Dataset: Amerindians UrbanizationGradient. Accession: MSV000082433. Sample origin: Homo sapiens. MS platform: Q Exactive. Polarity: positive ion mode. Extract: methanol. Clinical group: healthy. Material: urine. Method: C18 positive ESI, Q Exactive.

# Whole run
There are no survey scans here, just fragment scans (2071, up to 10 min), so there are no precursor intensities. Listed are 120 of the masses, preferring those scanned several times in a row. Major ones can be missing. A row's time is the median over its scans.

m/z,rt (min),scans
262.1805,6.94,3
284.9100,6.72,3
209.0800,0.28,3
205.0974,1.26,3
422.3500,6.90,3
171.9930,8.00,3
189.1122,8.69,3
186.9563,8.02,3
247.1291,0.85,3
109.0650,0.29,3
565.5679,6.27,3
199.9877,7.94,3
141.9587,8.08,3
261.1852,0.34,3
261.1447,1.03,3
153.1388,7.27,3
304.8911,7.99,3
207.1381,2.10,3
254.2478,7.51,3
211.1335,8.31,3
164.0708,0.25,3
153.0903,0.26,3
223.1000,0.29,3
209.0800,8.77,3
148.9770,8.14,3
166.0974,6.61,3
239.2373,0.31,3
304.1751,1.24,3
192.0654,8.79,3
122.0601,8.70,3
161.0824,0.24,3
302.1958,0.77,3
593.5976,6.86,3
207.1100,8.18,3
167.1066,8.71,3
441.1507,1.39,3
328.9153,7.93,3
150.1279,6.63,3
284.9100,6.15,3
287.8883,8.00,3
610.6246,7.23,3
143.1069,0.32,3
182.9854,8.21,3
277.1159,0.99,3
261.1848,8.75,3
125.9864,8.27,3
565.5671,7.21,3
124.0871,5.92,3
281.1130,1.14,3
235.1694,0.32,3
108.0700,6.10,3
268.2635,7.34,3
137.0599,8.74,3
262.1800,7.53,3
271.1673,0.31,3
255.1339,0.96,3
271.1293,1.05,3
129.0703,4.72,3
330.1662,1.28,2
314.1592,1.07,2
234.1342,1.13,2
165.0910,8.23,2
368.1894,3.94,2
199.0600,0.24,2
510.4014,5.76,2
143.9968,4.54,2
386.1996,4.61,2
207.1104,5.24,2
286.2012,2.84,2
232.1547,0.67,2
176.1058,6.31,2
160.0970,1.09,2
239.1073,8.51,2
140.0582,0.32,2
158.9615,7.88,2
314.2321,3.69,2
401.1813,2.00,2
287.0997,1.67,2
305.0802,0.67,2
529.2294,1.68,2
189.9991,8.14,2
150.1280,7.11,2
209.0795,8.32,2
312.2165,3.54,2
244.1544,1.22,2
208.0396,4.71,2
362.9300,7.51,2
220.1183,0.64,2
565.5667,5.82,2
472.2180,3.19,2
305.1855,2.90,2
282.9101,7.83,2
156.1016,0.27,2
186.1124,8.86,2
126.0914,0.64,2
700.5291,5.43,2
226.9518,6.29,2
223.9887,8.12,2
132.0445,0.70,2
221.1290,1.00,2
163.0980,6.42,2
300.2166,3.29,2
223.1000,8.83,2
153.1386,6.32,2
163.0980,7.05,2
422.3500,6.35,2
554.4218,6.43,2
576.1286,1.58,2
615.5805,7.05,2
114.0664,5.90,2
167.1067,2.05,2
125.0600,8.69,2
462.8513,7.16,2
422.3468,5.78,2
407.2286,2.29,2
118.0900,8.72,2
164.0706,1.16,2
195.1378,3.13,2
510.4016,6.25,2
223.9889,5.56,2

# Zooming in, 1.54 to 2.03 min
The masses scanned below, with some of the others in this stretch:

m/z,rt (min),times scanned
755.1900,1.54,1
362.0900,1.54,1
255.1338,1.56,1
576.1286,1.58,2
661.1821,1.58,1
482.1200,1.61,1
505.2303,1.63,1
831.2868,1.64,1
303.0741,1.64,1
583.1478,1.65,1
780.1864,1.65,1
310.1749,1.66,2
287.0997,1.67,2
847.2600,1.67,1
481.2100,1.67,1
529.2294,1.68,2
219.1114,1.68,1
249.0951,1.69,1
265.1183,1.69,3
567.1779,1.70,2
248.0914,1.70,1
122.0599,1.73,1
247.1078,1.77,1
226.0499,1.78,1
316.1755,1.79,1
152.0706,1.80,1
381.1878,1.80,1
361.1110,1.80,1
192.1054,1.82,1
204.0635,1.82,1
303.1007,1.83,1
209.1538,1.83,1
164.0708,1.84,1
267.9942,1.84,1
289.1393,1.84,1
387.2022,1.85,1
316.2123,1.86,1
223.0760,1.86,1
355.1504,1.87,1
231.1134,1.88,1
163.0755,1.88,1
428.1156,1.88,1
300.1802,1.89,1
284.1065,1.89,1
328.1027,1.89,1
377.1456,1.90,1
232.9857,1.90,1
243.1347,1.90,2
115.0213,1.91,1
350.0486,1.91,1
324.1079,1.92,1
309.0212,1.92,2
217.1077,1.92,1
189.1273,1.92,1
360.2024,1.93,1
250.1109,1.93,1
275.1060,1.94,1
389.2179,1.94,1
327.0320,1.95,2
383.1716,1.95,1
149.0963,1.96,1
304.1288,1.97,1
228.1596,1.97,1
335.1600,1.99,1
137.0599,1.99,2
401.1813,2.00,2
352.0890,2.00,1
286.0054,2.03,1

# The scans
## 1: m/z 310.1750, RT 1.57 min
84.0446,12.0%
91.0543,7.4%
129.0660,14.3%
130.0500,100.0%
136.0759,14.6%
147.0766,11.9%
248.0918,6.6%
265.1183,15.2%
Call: Best ion formula, uncertain: C15H24N3O4+. Class: Carboxylic acids and derivatives.
Peak formulas, by exact mass:
m/z 84.0446 C4H6NO+
m/z 91.0543 C7H7+
m/z 129.0660 C5H9N2O2+
m/z 130.0500 C5H8NO3+
m/z 136.0759 C8H10NO+
m/z 147.0766 C5H11N2O3+
m/z 265.1183 C13H17N2O4+ (C2H7N lost)

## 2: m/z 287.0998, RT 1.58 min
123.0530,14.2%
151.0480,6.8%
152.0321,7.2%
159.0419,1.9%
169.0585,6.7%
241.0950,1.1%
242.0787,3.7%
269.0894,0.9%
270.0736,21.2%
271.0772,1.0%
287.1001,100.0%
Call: Phenylacetylglutamine, C13H16N2O4, [M+Na]+, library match (level 2). SMILES NC(=O)CCC(NC(=O)Cc1ccccc1)C(=O)O.
Peak formulas, by exact mass:
m/z 123.0530 C4H8N2NaO+
m/z 151.0480 C5H8N2NaO2+
m/z 152.0321 C5H7NNaO3+
m/z 169.0585 C5H10N2NaO3+
m/z 270.0736 C13H13NNaO4+ (NH3 lost)
m/z 287.1001 C13H16N2NaO4+ (precursor)

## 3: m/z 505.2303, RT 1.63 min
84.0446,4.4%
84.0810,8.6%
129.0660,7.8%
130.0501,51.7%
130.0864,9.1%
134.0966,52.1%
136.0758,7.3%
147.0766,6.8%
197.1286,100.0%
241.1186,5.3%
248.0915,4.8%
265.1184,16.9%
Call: Best ion formula, uncertain: C24H33N4O8+. This scan alone may not settle the call.
Peak formulas, by exact mass:
m/z 84.0446 C4H6NO+
m/z 84.0810 C5H10N+
m/z 129.0660 C5H9N2O2+
m/z 130.0501 C5H8NO3+
m/z 130.0864 C6H12NO2+
m/z 134.0966 C9H12N+
m/z 136.0758 C8H10NO+
m/z 147.0766 C5H11N2O3+
m/z 197.1286 C10H17N2O2+
m/z 241.1186 C11H17N2O4+
m/z 248.0915 C13H14NO4+
m/z 265.1184 C13H17N2O4+

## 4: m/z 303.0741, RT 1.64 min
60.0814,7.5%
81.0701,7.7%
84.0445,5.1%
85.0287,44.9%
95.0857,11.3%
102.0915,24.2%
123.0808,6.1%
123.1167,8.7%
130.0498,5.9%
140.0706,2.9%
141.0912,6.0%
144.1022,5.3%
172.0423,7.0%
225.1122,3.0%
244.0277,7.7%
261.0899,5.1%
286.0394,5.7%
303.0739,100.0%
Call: Comes out with scan 2, and together they fit one molecule, C13H16N2O4, as [M+Na]+ there and [M+K]+ here. [M+K]+ of C13H16N2O4, probably Phenylacetylglutamine, NC(=O)CCC(NC(=O)Cc1ccccc1)C(=O)O. Class: Carboxylic acids and derivatives. This ion alone may not settle the call.
Peak formulas, by exact mass:
m/z 60.0814 C3H10N+
m/z 81.0701 C6H9+
m/z 84.0445 C4H6NO+
m/z 85.0287 C4H5O2+
m/z 95.0857 C7H11+
m/z 102.0915 C5H12NO+
m/z 123.0808 C8H11O+
m/z 123.1167 C9H15+
m/z 130.0498 C5H8NO3+ (piece *C(CCC(N)=O)C(=O)O)
m/z 140.0706 C7H10NO2+
m/z 141.0912 C8H13O2+
m/z 144.1022 C7H14NO2+
m/z 303.0739 C13H16KN2O4+ (precursor)

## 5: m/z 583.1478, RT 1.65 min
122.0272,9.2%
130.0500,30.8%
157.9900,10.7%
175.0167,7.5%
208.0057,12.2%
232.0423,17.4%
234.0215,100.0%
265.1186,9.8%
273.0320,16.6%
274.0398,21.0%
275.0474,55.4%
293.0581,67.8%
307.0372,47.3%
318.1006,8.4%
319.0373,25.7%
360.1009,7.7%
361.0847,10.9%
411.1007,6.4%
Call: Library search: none. No confident formula. Fragments with one fitting formula: 130.0500 C5H8NO3+.

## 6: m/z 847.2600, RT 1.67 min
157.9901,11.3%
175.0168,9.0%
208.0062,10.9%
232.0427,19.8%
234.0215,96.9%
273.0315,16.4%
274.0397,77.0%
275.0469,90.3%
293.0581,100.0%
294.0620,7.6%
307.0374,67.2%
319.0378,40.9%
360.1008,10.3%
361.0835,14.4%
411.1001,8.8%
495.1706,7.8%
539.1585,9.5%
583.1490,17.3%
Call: [2M+Na]+ of C15H20N6O8; best candidate, uncertain: N6-Threonylcarbamoyladenosine, CC(O)C(NC(=O)Nc1ncnc2c1ncn2C1OC(CO)C(O)C1O)C(=O)O. This ion alone may not settle the call.

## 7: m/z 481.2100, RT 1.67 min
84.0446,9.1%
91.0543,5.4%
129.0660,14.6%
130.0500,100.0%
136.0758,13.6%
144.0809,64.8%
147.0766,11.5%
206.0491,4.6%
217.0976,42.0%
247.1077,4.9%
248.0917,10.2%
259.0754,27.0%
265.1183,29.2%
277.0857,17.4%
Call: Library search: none. No confident formula. Fragments with one fitting formula: 147.0766 C5H11N2O3+, 144.0809 C10H10N+, 136.0758 C8H10NO+, 130.0500 C5H8NO3+, 129.0660 C5H9N2O2+, 91.0543 C7H7+, 84.0446 C4H6NO+.

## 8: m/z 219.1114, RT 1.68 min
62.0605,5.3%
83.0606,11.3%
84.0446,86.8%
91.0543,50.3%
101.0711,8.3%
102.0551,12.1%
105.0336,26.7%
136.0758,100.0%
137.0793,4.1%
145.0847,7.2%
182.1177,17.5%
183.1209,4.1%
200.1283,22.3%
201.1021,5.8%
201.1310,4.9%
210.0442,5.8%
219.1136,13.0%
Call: Likely formula C12H14N2O2 ([M+H]+, ion C12H15N2O2+).
Peak formulas, by exact mass:
m/z 62.0605 C2H8NO+
m/z 83.0606 C4H7N2+
m/z 84.0446 C4H6NO+
m/z 91.0543 C7H7+
m/z 101.0711 C4H9N2O+
m/z 102.0551 C4H8NO2+
m/z 105.0336 C7H5O+
m/z 136.0758 C8H10NO+ (C4H5NO lost)
m/z 201.1021 C12H13N2O+ (H2O lost)
m/z 219.1136 C12H15N2O2+ (precursor)

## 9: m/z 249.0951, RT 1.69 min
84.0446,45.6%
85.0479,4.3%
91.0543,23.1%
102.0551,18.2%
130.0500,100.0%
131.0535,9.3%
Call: Tentatively N-Phenylacetylglutamic acid, O=C(O)CCC(NC(=O)Cc1ccccc1)C(=O)O or a related isomer (C13H15NO5, [M+H-H2O]+). What was isolated is the M+1 isotope of that ion.

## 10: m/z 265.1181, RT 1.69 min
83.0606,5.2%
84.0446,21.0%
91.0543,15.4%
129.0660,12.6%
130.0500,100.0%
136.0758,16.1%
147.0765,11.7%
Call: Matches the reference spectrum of Phenylacetylglutamine. Formula C13H16N2O4, ion [M+H]+, structure O=C(Cc1ccccc1)NC(CCC(N)=O)C(=O)O.
Peak formulas, by exact mass:
m/z 83.0606 C4H7N2+
m/z 84.0446 C4H6NO+
m/z 91.0543 C7H7+ benzyl/tropylium
m/z 129.0660 C5H9N2O2+
m/z 130.0500 C5H8NO3+ (piece *C(CCC(N)=O)C(=O)O)
m/z 136.0758 C8H10NO+ (piece *NC(=O)Cc1ccccc1)
m/z 147.0765 C5H11N2O3+ (piece *NC(CCC(N)=O)C(=O)O)

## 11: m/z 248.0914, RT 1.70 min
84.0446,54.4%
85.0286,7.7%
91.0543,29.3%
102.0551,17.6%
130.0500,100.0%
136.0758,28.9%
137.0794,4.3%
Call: Tentatively N-Phenylacetylglutamic acid, O=C(O)CCC(NC(=O)Cc1ccccc1)C(=O)O or a related isomer (C13H15NO5, [M+H-H2O]+).
Chance of each structure for C13H15NO5 [M+H-H2O]+:
0.45 N-Phenylacetylglutamic acid, O=C(O)CCC(NC(=O)Cc1ccccc1)C(=O)O
0.55 something else
Peak formulas, by exact mass:
m/z 84.0446 C4H6NO+
m/z 85.0286 C4H5O2+
m/z 91.0543 C7H7+
m/z 102.0551 C4H8NO2+
m/z 130.0500 C5H8NO3+
m/z 136.0758 C8H10NO+

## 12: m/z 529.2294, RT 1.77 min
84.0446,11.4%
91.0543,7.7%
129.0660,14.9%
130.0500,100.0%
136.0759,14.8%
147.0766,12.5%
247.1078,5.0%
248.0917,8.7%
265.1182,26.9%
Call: Appears at about the same time as scan 2, and the two masses fit one molecule, C13H16N2O4, as [M+Na]+ there and [2M+H]+ here. So this ion is probably C26H33N4O8+.
Peak formulas, by exact mass:
m/z 84.0446 C4H6NO+
m/z 91.0543 C7H7+
m/z 129.0660 C5H9N2O2+
m/z 130.0500 C5H8NO3+
m/z 136.0759 C8H10NO+
m/z 147.0766 C5H11N2O3+
m/z 247.1078 C13H15N2O3+
m/z 248.0917 C13H14NO4+
m/z 265.1182 C13H17N2O4+

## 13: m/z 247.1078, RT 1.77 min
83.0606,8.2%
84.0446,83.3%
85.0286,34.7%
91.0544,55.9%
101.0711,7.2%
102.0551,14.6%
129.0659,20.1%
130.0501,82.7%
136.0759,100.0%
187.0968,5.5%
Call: [M+H-H2O]+ of C13H16N2O4: Phenylacetylglutamine, NC(=O)CCC(NC(=O)Cc1ccccc1)C(=O)O. Class: Carboxylic acids and derivatives.
Chance of each structure:
0.90 Phenylacetylglutamine, NC(=O)CCC(NC(=O)Cc1ccccc1)C(=O)O as [M+H-H2O]+
0.07 Antineoplaston A10, O=C1CCC(NC(=O)Cc2ccccc2)C(=O)N1 as [M+H]+
0.03 something else
Peak formulas, by exact mass:
m/z 83.0606 C4H7N2+
m/z 84.0446 C4H6NO+
m/z 85.0286 C4H5O2+
m/z 91.0544 C7H7+ benzyl/tropylium
m/z 101.0711 C4H9N2O+
m/z 102.0551 C4H8NO2+
m/z 129.0659 C5H9N2O2+
m/z 130.0501 C5H8NO3+ (piece *C(CCC(N)=O)C(=O)O)
m/z 136.0759 C8H10NO+ (piece *NC(=O)Cc1ccccc1)

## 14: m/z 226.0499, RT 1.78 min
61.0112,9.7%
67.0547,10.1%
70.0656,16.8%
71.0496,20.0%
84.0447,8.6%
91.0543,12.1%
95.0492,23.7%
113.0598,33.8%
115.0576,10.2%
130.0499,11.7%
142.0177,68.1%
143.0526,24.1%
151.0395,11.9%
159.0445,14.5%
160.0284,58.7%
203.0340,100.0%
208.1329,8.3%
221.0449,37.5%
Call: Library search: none. No confident formula. Fragments with one fitting formula: 130.0499 C5H8NO3+, 84.0447 C4H6NO+, 71.0496 C4H7O+, 70.0656 C4H8N+, 67.0547 C5H7+.

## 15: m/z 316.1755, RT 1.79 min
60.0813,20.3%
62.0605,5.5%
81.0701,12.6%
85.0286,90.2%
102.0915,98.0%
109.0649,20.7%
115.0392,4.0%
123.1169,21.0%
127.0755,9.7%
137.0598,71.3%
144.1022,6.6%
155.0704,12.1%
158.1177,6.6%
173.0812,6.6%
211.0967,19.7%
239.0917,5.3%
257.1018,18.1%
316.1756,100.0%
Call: [M+H]+ of CAR 8:2;O2, C15H25NO6 (rule-based lipid annotation). The places of the oxygens and of any double bond are not determined.
Peak formulas, by exact mass:
m/z 60.0813 C3H10N+
m/z 62.0605 C2H8NO+
m/z 81.0701 C6H9+
m/z 85.0286 C4H5O2+
m/z 102.0915 C5H12NO+
m/z 109.0649 C7H9O+
m/z 115.0392 C5H7O3+
m/z 123.1169 C9H15+
m/z 127.0755 C7H11O2+
m/z 137.0598 C8H9O2+
m/z 144.1022 C7H14NO2+
m/z 155.0704 C8H11O3+
m/z 158.1177 C8H16NO2+
m/z 173.0812 C8H13O4+
m/z 211.0967 C11H15O4+
m/z 239.0917 C12H15O5+
m/z 257.1018 C12H17O6+ (C3H9N lost)
m/z 316.1756 C15H26NO6+ (precursor)

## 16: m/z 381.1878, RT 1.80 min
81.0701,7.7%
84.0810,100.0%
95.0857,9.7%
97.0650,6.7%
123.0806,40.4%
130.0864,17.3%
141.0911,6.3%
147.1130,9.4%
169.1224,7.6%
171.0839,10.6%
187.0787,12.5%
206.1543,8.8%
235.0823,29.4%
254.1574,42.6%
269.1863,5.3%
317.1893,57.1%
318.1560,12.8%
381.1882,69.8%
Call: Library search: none. Tentative formulas, best first: C16H33N2O4S2+, score 0.36. Fragments with one fitting formula: 147.1130 C6H15N2O2+, 130.0864 C6H12NO2+, 123.0806 C8H11O+, 97.0650 C6H9O+, 95.0857 C7H11+, 84.0810 C5H10N+, 81.0701 C6H9+.

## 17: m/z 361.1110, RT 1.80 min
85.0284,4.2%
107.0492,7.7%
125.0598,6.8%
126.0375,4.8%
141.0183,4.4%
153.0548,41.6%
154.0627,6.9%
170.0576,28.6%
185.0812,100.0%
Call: Likely formula C15H20O10 ([M+H]+, ion C15H21O10+). This scan alone may not settle the call.
Peak formulas, by exact mass:
m/z 85.0284 C4H5O2+
m/z 107.0492 C7H7O+
m/z 125.0598 C7H9O2+
m/z 141.0183 C6H5O4+
m/z 153.0548 C8H9O3+
m/z 170.0576 C8H10O4+•
m/z 185.0812 C9H13O4+

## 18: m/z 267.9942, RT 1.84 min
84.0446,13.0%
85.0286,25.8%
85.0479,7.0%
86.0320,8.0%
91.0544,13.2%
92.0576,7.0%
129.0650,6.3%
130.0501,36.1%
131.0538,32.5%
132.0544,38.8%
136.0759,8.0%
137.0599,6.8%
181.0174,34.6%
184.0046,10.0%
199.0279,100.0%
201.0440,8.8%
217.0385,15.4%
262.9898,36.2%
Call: Reads as metal adduct ion. This scan alone may not settle the call.

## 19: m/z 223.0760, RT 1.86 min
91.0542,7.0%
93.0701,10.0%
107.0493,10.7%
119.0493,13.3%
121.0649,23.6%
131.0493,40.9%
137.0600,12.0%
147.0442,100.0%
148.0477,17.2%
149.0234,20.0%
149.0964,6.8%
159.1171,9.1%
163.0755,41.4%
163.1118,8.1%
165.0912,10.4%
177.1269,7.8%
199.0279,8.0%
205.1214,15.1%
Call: Best ion formula, uncertain: C15H11O2+. This scan alone may not settle the call.
Peak formulas, by exact mass:
m/z 91.0542 C7H7+
m/z 107.0493 C7H7O+
m/z 119.0493 C8H7O+
m/z 131.0493 C9H7O+ (C6H4O lost)
m/z 147.0442 C9H7O2+ (C6H4 lost)

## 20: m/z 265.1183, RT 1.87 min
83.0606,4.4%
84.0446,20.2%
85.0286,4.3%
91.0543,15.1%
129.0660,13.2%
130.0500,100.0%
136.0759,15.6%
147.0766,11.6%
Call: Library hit: Phenylacetylglutamine; C13H16N2O4; [M+H]+; O=C(N)CCC(NC(=O)Cc1ccccc1)C(=O)O.
Peak formulas, by exact mass:
m/z 83.0606 C4H7N2+
m/z 84.0446 C4H6NO+
m/z 91.0543 C7H7+ benzyl/tropylium
m/z 129.0660 C5H9N2O2+
m/z 130.0500 C5H8NO3+ (piece *C(CCC(N)=O)C(=O)O)
m/z 136.0759 C8H10NO+ (piece *NC(=O)Cc1ccccc1)
m/z 147.0766 C5H11N2O3+ (piece *NC(CCC(N)=O)C(=O)O)

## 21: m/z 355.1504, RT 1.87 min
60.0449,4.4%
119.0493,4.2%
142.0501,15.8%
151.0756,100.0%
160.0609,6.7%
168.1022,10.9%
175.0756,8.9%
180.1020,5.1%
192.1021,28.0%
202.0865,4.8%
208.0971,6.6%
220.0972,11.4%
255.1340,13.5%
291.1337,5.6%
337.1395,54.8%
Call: Likely formula C16H22N2O7 ([M+H]+, ion C16H23N2O7+).
Peak formulas, by exact mass:
m/z 60.0449 C2H6NO+
m/z 119.0493 C8H7O+
m/z 142.0501 C6H8NO3+
m/z 151.0756 C9H11O2+
m/z 160.0609 C6H10NO4+
m/z 168.1022 C9H14NO2+
m/z 175.0756 C11H11O2+
m/z 180.1020 C10H14NO2+
m/z 192.1021 C11H14NO2+
m/z 202.0865 C12H12NO2+
m/z 208.0971 C11H14NO3+
m/z 220.0972 C12H14NO3+
m/z 255.1340 C12H19N2O4+
m/z 291.1337 C15H19N2O4+ (CH2O2 + H2O lost)
m/z 337.1395 C16H21N2O6+ (H2O lost)

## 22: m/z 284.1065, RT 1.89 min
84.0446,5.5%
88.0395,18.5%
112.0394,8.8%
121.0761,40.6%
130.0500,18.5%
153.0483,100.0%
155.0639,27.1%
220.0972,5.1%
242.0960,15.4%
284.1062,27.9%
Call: Likely formula C12H17N3O3S ([M+H]+, ion C12H18N3O3S+). Class: Carboxylic acids and derivatives.
Peak formulas, by exact mass:
m/z 84.0446 C4H6NO+
m/z 88.0395 C3H6NO2+
m/z 112.0394 C5H6NO2+
m/z 121.0761 C7H9N2+
m/z 130.0500 C5H8NO3+
m/z 153.0483 C7H9N2S+
m/z 155.0639 C7H11N2S+
m/z 220.0972 C12H14NO3+ (H4N2S lost)
m/z 242.0960 C10H16N3O2S+ (C2H2O lost)
m/z 284.1062 C12H18N3O3S+ (precursor)

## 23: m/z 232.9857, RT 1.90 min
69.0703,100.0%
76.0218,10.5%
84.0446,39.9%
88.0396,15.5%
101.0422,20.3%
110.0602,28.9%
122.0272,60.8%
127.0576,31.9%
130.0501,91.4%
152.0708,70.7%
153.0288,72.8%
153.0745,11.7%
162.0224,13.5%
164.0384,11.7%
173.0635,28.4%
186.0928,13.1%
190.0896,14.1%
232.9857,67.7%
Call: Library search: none. No confident formula. Precursor loses SO3 to 153.0288. Fragments with one fitting formula: 153.0288 C6H5N2O3+.

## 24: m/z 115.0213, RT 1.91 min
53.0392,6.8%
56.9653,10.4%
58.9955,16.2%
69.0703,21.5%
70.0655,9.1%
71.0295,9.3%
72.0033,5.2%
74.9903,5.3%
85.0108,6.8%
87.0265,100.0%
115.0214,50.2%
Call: The ion is C5H7OS+.
Peak formulas, by exact mass:
m/z 53.0392 C4H5+ (CH2OS lost)
m/z 58.9955 C2H3S+ (C3H4O lost)
m/z 74.9903 C2H3OS+ (C3H4 lost)
m/z 85.0108 C4H5S+ (CH2O lost)
m/z 87.0265 C4H7S+ (CO lost)
m/z 115.0214 C5H7OS+ (precursor)

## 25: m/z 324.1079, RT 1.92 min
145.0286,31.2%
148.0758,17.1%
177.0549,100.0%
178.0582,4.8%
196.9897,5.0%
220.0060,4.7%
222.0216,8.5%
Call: Likely formula C15H17NO7 ([M+H]+, ion C15H18NO7+).
Chance of each structure for C15H17NO7 [M+H]+:
0.46 COc1cc(C=CC(=O)NC(CCC(=O)O)C(=O)O)ccc1O
0.54 something else
Peak formulas, by exact mass:
m/z 145.0286 C9H5O2+
m/z 148.0758 C9H10NO+
m/z 177.0549 C10H9O3+

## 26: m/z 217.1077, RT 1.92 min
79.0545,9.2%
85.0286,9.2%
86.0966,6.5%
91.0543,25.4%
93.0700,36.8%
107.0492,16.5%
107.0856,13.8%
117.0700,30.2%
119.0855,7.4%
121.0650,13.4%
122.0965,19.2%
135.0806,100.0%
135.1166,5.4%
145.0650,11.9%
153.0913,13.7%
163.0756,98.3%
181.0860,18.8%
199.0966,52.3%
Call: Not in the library, but it fragments like Hydroxysebacic acid (O=C(O)CCCCCCC(O)CC(=O)O) offset by -2.0157 = -H2. So [M+H]+ of C10H16O5. Treat the relationship as a lead only.
Peak formulas, by exact mass:
m/z 79.0545 C6H7+
m/z 91.0543 C7H7+
m/z 93.0700 C7H9+
m/z 107.0856 C8H11+
m/z 117.0700 C9H9+
m/z 119.0855 C9H11+
m/z 121.0650 C8H9O+
m/z 135.0806 C9H11O+
m/z 145.0650 C10H9O+
m/z 153.0913 C9H13O2+ (CH2O2 + H2O lost)
m/z 163.0756 C10H11O2+ (3 H2O lost)
m/z 181.0860 C10H13O3+ (2 H2O lost)
m/z 199.0966 C10H15O4+ (H2O lost)

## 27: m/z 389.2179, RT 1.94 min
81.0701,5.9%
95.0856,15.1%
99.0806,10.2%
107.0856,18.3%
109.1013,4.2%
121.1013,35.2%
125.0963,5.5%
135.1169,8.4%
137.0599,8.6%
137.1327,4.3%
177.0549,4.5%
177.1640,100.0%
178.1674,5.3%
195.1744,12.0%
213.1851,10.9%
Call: Likely formula C19H32O8 ([M+H]+, ion C19H33O8+).
Peak formulas, by exact mass:
m/z 81.0701 C6H9+
m/z 95.0856 C7H11+
m/z 99.0806 C6H11O+
m/z 107.0856 C8H11+
m/z 109.1013 C8H13+
m/z 121.1013 C9H13+
m/z 125.0963 C8H13O+
m/z 135.1169 C10H15+
m/z 137.0599 C8H9O2+
m/z 137.1327 C10H17+
m/z 177.0549 C10H9O3+
m/z 177.1640 C13H21+
m/z 195.1744 C13H23O+
m/z 213.1851 C13H25O2+

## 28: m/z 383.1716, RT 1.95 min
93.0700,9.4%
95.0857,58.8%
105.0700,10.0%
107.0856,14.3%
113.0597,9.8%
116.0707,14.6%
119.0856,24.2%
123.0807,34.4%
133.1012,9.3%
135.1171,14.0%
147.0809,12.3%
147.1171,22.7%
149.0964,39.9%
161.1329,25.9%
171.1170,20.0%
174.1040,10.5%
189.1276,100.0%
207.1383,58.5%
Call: Likely formula C19H26O8 ([M+H]+, ion C19H27O8+).
Peak formulas, by exact mass:
m/z 93.0700 C7H9+
m/z 95.0857 C7H11+
m/z 105.0700 C8H9+
m/z 107.0856 C8H11+
m/z 113.0597 C6H9O2+
m/z 119.0856 C9H11+
m/z 123.0807 C8H11O+
m/z 133.1012 C10H13+
m/z 135.1171 C10H15+
m/z 147.0809 C10H11O+
m/z 147.1171 C11H15+
m/z 149.0964 C10H13O+
m/z 161.1329 C12H17+
m/z 171.1170 C13H15+
m/z 174.1040 C12H14O+•
m/z 189.1276 C13H17O+
m/z 207.1383 C13H19O2+

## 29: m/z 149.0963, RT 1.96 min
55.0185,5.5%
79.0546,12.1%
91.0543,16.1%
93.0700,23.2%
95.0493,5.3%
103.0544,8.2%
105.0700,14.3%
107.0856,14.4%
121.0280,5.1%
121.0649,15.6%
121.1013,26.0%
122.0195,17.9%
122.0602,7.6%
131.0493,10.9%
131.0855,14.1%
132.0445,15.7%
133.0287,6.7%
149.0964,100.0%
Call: The ion is C10H13O+.
Peak formulas, by exact mass:
m/z 55.0185 C3H3O+ (C7H10 lost)
m/z 79.0546 C6H7+ (C4H6O lost)
m/z 91.0543 C7H7+ (C3H6O lost)
m/z 93.0700 C7H9+ (C3H4O lost)
m/z 95.0493 C6H7O+ (C4H6 lost)
m/z 103.0544 C8H7+ (C2H6O lost)
m/z 105.0700 C8H9+ (C2H4O lost)
m/z 107.0856 C8H11+ (C2H2O lost)
m/z 121.0649 C8H9O+ (C2H4 lost)
m/z 121.1013 C9H13+ (CO lost)
m/z 131.0855 C10H11+ (H2O lost)
m/z 149.0964 C10H13O+ (precursor)

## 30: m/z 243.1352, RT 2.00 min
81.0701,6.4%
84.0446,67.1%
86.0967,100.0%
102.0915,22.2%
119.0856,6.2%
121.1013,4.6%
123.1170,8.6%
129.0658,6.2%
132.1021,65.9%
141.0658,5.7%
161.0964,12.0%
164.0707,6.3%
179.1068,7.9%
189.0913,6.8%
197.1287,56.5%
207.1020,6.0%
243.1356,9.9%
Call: Likely formula C11H18N2O4 ([M+H]+, ion C11H19N2O4+).
Chance of each structure for C11H18N2O4 [M+H]+:
0.13 Pyroglutamylleucine, CC(C)CC(NC(=O)C1CCC(=O)N1)C(=O)O
0.03 CC(C)CC1NC(=O)C(CCC(=O)O)NC1=O
0.84 something else
Peak formulas, by exact mass:
m/z 81.0701 C6H9+
m/z 84.0446 C4H6NO+
m/z 86.0967 C5H12N+
m/z 102.0915 C5H12NO+
m/z 119.0856 C9H11+
m/z 121.1013 C9H13+
m/z 123.1170 C9H15+
m/z 129.0658 C5H9N2O2+
m/z 132.1021 C6H14NO2+
m/z 141.0658 C6H9N2O2+
m/z 164.0707 C9H10NO2+
m/z 197.1287 C10H17N2O2+ (CH2O2 lost)
m/z 243.1356 C11H19N2O4+ (precursor)

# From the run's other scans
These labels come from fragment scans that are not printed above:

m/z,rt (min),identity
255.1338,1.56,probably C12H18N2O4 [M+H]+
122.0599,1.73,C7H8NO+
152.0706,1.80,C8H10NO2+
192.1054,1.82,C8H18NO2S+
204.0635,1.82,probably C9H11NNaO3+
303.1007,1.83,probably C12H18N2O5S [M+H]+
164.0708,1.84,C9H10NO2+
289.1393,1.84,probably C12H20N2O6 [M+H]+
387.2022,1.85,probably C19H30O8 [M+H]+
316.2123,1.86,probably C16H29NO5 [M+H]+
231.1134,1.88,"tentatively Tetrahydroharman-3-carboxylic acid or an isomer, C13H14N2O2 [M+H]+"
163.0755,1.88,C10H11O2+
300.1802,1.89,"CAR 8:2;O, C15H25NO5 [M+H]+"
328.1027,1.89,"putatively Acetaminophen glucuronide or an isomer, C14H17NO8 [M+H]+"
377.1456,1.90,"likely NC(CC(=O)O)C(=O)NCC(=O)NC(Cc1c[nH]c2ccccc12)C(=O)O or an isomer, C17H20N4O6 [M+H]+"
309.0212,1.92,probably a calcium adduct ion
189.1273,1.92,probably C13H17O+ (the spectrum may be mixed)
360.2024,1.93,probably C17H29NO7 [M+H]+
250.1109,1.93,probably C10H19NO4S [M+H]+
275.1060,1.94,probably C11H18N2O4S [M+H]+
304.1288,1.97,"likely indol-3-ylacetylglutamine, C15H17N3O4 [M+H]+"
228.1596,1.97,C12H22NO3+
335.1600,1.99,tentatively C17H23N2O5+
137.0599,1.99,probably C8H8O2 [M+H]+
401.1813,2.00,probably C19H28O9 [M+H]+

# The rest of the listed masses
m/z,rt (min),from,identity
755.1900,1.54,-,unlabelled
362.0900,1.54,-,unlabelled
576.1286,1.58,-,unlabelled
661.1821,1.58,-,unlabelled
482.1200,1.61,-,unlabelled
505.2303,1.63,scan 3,tentatively C24H33N4O8+
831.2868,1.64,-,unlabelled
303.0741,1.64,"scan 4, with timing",probably [M+K]+ of the molecule that gives 287.0997 (putatively Phenylacetylglutamine)
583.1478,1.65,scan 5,unlabelled
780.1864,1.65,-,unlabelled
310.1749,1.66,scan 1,tentatively C15H24N3O4+
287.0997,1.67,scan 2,"putatively Phenylacetylglutamine, C13H16N2O4 [M+Na]+"
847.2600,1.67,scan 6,"tentatively N6-Threonylcarbamoyladenosine, C15H20N6O8 [2M+Na]+"
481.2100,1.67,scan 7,unlabelled
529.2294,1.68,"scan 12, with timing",probably [2M+H]+ of the molecule that gives 287.0997 (putatively Phenylacetylglutamine)
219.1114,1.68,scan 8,probably C12H14N2O2 [M+H]+
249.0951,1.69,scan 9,perhaps an isotope peak of C13H14NO4+
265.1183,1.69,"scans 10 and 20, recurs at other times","putatively Phenylacetylglutamine, C13H16N2O4 [M+H]+ (perhaps background, or a peak's tail)"
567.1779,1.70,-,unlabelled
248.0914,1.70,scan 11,"tentatively N-Phenylacetylglutamic acid or an isomer, C13H15NO5 [M+H-H2O]+"
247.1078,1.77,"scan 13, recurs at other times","Phenylacetylglutamine, C13H16N2O4 [M+H-H2O]+ (perhaps background, or a peak's tail)"
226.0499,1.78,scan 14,unlabelled
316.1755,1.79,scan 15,"CAR 8:2;O2, C15H25NO6 [M+H]+"
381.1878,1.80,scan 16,unlabelled
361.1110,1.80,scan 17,probably C15H20O10 [M+H]+
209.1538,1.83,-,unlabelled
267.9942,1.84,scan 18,probably a metal adduct ion
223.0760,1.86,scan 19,tentatively C15H11O2+
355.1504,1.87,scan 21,probably C16H22N2O7 [M+H]+
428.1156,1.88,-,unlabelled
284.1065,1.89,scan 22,probably C12H17N3O3S [M+H]+
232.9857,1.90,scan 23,unlabelled
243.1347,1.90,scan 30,probably C11H18N2O4 [M+H]+
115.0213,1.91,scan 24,C5H7OS+
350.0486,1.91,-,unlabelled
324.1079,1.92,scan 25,probably C15H17NO7 [M+H]+
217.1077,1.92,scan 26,probably C10H16O5 [M+H]+
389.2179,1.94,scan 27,probably C19H32O8 [M+H]+
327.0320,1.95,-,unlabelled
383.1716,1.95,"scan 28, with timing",probably [M+H-H2O]+ of the molecule that gives 401.1813 (C19H28O9)
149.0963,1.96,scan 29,C10H13O+
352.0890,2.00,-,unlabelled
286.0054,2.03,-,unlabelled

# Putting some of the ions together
- At 1.67 min, 3 masses probably come from one molecule, putatively Phenylacetylglutamine (C13H16N2O4): 287.0997 [M+Na]+, 303.0741 [M+K]+ and 529.2294 [2M+H]+.
- At 2.00 min, 2 masses probably come from one molecule, C19H28O9: 401.1813 [M+H]+ and 383.1716 [M+H-H2O]+.